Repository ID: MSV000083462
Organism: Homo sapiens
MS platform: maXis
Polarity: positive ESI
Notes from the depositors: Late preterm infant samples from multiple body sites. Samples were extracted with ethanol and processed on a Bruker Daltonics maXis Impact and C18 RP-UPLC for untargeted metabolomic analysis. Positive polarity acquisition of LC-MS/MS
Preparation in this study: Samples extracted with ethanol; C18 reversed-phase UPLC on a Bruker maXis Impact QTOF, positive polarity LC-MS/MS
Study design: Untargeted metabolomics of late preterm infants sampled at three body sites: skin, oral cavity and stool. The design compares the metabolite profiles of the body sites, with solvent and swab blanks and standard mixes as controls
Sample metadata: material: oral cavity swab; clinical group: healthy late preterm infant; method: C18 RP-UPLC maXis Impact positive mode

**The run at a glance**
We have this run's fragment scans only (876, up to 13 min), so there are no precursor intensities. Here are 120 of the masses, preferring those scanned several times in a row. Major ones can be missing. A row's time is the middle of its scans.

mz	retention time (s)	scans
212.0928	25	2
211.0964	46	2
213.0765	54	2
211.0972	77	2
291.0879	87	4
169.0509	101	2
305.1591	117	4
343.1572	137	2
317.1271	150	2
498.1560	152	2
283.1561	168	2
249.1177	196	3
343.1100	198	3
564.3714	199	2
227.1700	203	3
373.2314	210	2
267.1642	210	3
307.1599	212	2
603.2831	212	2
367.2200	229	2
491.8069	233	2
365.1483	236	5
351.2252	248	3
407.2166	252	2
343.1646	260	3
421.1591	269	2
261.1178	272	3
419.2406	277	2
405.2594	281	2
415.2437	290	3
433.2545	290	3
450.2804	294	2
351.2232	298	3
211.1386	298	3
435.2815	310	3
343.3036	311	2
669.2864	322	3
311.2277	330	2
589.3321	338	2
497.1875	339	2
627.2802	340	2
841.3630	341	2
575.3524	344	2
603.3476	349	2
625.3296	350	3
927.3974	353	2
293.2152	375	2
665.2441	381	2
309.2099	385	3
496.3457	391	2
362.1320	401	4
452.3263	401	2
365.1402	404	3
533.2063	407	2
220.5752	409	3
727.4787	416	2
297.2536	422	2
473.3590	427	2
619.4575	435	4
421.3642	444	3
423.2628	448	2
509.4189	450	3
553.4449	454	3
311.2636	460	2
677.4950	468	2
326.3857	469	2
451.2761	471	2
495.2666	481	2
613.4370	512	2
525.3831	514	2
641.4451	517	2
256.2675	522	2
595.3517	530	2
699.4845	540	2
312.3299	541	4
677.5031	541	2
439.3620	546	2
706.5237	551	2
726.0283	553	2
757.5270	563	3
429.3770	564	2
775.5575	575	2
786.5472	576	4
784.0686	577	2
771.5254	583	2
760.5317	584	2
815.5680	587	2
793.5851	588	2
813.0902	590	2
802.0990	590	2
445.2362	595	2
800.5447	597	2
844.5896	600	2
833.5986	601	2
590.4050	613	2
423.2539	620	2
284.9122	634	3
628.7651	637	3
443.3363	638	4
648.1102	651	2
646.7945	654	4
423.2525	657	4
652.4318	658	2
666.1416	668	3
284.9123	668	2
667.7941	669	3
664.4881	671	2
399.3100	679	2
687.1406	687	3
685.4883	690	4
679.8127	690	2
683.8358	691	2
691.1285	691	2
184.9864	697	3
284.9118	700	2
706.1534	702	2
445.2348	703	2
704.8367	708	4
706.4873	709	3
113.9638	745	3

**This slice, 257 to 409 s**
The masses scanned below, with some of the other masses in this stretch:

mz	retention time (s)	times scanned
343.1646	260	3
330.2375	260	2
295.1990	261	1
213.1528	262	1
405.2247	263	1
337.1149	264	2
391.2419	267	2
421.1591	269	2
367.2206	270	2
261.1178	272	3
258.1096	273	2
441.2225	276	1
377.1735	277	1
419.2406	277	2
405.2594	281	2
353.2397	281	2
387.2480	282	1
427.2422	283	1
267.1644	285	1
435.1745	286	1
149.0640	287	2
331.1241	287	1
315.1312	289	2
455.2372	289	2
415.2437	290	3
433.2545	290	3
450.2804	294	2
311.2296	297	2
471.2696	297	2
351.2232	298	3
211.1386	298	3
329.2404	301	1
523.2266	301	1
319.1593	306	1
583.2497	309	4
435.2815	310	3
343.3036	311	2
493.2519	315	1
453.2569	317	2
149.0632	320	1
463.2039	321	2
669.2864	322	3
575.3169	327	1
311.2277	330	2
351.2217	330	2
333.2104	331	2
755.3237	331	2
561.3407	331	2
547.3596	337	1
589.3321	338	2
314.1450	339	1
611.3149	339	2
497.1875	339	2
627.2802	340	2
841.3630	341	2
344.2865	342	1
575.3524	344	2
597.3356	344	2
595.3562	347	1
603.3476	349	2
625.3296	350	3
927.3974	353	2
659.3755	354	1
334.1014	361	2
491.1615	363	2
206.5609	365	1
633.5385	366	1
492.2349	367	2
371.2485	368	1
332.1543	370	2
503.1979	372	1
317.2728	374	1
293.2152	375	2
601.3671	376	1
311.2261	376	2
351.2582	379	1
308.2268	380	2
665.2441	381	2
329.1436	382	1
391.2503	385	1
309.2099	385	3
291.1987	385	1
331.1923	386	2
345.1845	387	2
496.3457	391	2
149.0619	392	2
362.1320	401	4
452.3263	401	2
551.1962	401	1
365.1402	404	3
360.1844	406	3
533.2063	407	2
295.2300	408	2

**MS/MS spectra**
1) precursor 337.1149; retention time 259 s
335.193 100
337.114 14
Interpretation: Ion formula probably C16H23ClNaO4+. This ion alone may not settle the call. Some main peaks are unassigned, so the spectrum may be mixed.

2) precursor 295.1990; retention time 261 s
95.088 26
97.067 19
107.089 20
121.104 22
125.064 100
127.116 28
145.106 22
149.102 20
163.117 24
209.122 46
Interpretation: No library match. No formula scored well.

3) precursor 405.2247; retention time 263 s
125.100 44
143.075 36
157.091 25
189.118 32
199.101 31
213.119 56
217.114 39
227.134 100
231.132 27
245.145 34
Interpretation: Ion formula probably C21H34NaO6+. This ion alone may not settle the call. Some main peaks are unassigned, so the spectrum may be mixed.

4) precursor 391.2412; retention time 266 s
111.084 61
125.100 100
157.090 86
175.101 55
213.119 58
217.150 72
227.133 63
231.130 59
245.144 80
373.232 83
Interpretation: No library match. No formula scored well. Mass differences fit H2O to 373.232.

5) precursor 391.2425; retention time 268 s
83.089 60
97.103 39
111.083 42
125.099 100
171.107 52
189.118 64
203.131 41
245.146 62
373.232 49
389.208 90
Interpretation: Ion formula probably C21H36NaO5+. This ion alone may not settle the call.

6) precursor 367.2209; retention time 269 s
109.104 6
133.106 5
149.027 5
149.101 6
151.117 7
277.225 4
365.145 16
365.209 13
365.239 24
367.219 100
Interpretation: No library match. No formula scored well.

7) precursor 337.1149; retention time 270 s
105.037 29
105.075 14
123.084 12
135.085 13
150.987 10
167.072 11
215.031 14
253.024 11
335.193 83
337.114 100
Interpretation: Ion formula probably C17H18N2NaO4+. This ion alone may not settle the call.

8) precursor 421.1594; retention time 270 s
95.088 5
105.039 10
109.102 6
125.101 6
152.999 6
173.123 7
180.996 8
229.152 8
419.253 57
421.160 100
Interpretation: Ion formula probably C23H26NaO6+. This ion alone may not settle the call.

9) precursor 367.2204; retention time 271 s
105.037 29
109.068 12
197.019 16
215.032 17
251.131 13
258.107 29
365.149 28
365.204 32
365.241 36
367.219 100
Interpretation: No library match. No formula scored well.

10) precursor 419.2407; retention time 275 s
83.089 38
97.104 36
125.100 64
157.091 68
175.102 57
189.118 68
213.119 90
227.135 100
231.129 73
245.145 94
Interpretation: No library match. No formula scored well.

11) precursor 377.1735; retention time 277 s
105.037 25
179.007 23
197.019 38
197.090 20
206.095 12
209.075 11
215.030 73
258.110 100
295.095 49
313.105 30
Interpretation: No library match. Tentative formulas, best first: C16H29N2O6S+, score 0.09.

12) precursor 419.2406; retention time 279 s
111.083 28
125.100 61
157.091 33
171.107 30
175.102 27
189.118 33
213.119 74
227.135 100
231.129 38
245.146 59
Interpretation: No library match. No formula scored well.

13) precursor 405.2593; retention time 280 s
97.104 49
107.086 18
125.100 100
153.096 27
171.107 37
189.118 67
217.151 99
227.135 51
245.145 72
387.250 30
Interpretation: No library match. No formula scored well. Mass differences fit H2O to 387.250. By mass alone: 107.086 C8H11+.

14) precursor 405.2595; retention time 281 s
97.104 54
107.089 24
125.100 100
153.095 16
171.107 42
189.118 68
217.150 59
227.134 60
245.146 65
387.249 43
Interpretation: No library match. No formula scored well. Mass differences fit H2O to 387.249.

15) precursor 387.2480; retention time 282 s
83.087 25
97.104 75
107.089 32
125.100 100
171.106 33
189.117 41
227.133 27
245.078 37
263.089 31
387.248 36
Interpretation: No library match. No formula scored well. By mass alone: 83.087 C6H11+.

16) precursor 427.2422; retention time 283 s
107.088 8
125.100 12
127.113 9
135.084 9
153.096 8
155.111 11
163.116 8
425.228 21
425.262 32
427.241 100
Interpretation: Ion formula probably C24H36NaO5+. This ion alone may not settle the call.

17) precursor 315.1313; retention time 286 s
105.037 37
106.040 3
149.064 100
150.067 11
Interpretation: Ion formula probably C17H19N2O4+. A better scan would help confirm this. Some main peaks are unassigned, so the spectrum may be mixed.

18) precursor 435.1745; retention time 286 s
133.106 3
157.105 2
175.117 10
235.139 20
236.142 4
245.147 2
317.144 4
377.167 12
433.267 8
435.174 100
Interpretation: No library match. Tentative formulas, best first: C25H27N2O3S+, score 0.11.

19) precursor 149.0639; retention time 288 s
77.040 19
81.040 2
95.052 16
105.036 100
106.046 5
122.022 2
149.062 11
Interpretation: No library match. Tentative formulas, best first: C6H13O2S+, score 0.35.

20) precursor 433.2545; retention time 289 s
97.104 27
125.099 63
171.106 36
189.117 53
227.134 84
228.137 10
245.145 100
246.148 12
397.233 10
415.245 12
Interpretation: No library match. No formula scored well. Mass differences fit H2O to 415.245, 2 H2O to 397.233.

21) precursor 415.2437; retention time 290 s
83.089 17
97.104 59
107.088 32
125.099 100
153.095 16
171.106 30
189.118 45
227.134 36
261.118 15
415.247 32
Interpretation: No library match. No formula scored well.

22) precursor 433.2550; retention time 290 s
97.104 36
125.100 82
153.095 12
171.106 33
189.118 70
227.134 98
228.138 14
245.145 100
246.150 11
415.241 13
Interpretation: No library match. No formula scored well. Mass differences fit H2O to 415.241.

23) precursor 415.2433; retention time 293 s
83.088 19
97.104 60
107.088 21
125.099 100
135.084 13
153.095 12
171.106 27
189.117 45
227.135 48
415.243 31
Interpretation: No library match. No formula scored well. By mass alone: 107.088 C8H11+.

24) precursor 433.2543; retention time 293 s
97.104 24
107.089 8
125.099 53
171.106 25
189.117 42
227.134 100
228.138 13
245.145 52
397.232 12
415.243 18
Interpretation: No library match. No formula scored well. Mass differences fit H2O to 415.243, 2 H2O to 397.232.

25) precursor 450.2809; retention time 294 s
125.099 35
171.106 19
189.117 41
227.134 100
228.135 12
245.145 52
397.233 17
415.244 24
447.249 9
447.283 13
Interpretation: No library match. No formula scored well. Mass differences fit H2O + NH3 to 415.244.

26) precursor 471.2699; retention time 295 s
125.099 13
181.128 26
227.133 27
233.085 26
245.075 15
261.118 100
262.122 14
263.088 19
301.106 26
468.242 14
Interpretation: Ion formula probably C26H40NaO6+. This ion alone may not settle the call. Some main peaks are unassigned, so the spectrum may be mixed.

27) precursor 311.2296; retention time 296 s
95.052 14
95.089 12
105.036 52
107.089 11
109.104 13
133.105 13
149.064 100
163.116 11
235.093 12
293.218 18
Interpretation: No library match. No formula scored well. Mass differences fit H2O to 293.218.

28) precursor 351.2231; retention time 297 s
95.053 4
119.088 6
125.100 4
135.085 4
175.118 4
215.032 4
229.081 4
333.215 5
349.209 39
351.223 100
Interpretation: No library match. Tentative formulas, best first: C16H36N2O2PS+, score 0.08. Mass differences fit H2O to 333.215.

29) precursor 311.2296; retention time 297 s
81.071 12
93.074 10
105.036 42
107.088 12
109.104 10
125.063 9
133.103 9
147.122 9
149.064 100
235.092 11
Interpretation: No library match. No formula scored well. By mass alone: 81.071 C6H9+.

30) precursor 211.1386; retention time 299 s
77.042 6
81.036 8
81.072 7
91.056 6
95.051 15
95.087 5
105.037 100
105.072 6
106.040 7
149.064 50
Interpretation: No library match. No formula scored well.

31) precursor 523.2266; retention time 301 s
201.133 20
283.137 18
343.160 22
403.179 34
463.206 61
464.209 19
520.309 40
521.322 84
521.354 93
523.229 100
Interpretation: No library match. No formula scored well. Mass differences fit C2H4O2 to 463.206, C6H12O6 to 343.160.

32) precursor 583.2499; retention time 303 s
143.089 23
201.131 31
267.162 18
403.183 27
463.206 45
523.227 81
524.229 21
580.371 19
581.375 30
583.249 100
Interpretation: Ion formula probably C33H35N4O6+. A better scan would help confirm this.
Assigned peaks:
  463.206 C30H27N2O3+
  523.227 C32H31N2O5+

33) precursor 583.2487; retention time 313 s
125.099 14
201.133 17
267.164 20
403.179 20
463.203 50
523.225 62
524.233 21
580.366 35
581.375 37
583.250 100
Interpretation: Ion formula probably C33H35N4O6+. A better scan would help confirm this.
Assigned peaks:
  201.133 C8H17N4O2+
  523.225 C32H31N2O5+
  583.250 precursor

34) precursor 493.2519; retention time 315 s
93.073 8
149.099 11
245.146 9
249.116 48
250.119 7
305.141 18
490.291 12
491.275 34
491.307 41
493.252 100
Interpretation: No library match. No formula scored well.

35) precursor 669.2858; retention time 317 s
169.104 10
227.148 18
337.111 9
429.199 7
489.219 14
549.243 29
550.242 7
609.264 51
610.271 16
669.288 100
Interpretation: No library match. No formula scored well. Mass differences fit C2H4O2 to 609.264, C6H12O6 to 489.219.

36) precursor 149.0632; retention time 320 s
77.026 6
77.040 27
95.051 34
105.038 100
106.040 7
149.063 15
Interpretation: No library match. Tentative formulas, best first: C6H13O2S+, score 0.53. Under C6H13O2S+: fragments: 105.038 C4H9OS+, 95.051 C6H7O+.

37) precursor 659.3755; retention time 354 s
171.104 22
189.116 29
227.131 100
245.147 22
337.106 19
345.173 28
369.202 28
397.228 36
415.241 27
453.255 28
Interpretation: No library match. No formula scored well.

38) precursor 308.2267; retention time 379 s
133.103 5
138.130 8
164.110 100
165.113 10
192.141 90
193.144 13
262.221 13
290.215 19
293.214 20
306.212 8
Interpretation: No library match. Tentative formulas, best first: C15H34NO3S+, score 0.12. Mass differences fit H2O to 290.215, CH2O2 to 262.221.

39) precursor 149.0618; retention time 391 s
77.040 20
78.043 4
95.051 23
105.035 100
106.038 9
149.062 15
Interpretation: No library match. Tentative formulas, best first: C6H13O2S+, score 0.22.

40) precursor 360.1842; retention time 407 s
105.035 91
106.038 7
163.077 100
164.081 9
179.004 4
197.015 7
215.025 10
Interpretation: [M+NH4]+ of C20H22O5; best candidate, uncertain: Di(propylene glycol) dibenzoate, CC(COCC(C)OC(=O)c1ccccc1)OC(=O)c1ccccc1. Class: Benzene and substituted derivatives.
Chance of each structure for C20H22O5 [M+NH4]+:
  0.62 Di(propylene glycol) dibenzoate, CC(COCC(C)OC(=O)c1ccccc1)OC(=O)c1ccccc1
  0.14 2-(2-benzoyloxypropoxy)propyl benzoate, CC(COC(=O)c1ccccc1)OCC(C)OC(=O)c1ccccc1
  0.06 2-(1-benzoyloxypropan-2-yloxy)propyl benzoate, CC(COC(=O)c1ccccc1)OC(C)COC(=O)c1ccccc1
  0.04 3-(3-benzoyloxypropoxy)propyl benzoate, O=C(OCCCOCCCOC(=O)c1ccccc1)c1ccccc1
  0.14 something else
Assigned peaks:
  105.035 C7H5O+
  163.077 C10H11O2+

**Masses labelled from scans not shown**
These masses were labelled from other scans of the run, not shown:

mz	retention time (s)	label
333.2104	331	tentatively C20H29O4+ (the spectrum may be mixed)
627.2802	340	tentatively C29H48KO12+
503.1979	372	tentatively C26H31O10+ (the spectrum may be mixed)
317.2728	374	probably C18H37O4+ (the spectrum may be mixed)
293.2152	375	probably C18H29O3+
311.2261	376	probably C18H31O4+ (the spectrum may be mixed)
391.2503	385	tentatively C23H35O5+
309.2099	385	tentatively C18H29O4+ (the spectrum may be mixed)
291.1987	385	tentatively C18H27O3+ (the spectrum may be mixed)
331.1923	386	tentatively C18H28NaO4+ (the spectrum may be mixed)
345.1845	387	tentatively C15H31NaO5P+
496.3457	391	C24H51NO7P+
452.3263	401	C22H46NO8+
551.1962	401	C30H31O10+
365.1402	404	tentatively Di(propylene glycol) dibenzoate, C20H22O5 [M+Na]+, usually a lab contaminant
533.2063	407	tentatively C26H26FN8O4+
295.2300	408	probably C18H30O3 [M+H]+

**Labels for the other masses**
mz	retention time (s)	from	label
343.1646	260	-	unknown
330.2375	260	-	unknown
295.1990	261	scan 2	unknown
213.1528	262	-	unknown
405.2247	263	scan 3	tentatively C21H34NaO6+ (the spectrum may be mixed)
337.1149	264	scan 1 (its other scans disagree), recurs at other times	tentatively C16H23ClNaO4+ (the spectrum may be mixed) (perhaps background, or a peak's tail)
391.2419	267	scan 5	tentatively C21H36NaO5+
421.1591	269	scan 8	tentatively C23H26NaO6+
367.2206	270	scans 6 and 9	unknown
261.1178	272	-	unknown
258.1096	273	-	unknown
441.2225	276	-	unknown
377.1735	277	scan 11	unknown
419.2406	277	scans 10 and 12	unknown
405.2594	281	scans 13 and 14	unknown
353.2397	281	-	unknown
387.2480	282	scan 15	unknown
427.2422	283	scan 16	tentatively C24H36NaO5+
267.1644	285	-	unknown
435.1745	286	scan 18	unknown
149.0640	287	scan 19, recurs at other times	unknown (perhaps background, or a peak's tail)
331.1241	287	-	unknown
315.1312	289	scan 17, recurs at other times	tentatively C17H19N2O4+ (the spectrum may be mixed) (perhaps background, or a peak's tail)
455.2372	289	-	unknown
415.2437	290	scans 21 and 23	unknown
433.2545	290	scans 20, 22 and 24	unknown
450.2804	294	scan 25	unknown
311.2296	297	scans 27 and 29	unknown
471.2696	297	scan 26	tentatively C26H40NaO6+ (the spectrum may be mixed)
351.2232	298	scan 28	unknown
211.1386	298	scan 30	unknown
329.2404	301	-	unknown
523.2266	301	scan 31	unknown
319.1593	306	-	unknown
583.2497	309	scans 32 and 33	tentatively C33H35N4O6+
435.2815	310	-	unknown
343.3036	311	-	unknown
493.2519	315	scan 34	unknown
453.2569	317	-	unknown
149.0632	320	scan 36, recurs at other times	unknown (perhaps background, or a peak's tail)
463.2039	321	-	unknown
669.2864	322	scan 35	unknown
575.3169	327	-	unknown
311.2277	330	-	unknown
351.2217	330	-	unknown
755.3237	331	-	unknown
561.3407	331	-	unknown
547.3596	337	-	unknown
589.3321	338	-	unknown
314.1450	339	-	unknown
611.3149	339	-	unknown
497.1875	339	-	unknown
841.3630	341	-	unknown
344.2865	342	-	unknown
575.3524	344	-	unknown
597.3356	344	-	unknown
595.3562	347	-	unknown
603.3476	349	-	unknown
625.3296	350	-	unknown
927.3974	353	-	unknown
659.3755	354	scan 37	unknown
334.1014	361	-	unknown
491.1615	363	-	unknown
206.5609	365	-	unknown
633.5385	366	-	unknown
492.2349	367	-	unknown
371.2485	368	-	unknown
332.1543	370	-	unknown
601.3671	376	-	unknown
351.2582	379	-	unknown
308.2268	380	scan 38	unknown
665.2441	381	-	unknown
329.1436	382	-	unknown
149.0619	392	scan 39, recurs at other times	unknown (perhaps background, or a peak's tail)
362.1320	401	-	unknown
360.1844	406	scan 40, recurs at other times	tentatively Di(propylene glycol) dibenzoate, C20H22O5 [M+NH4]+, usually a lab contaminant (perhaps background, or a peak's tail)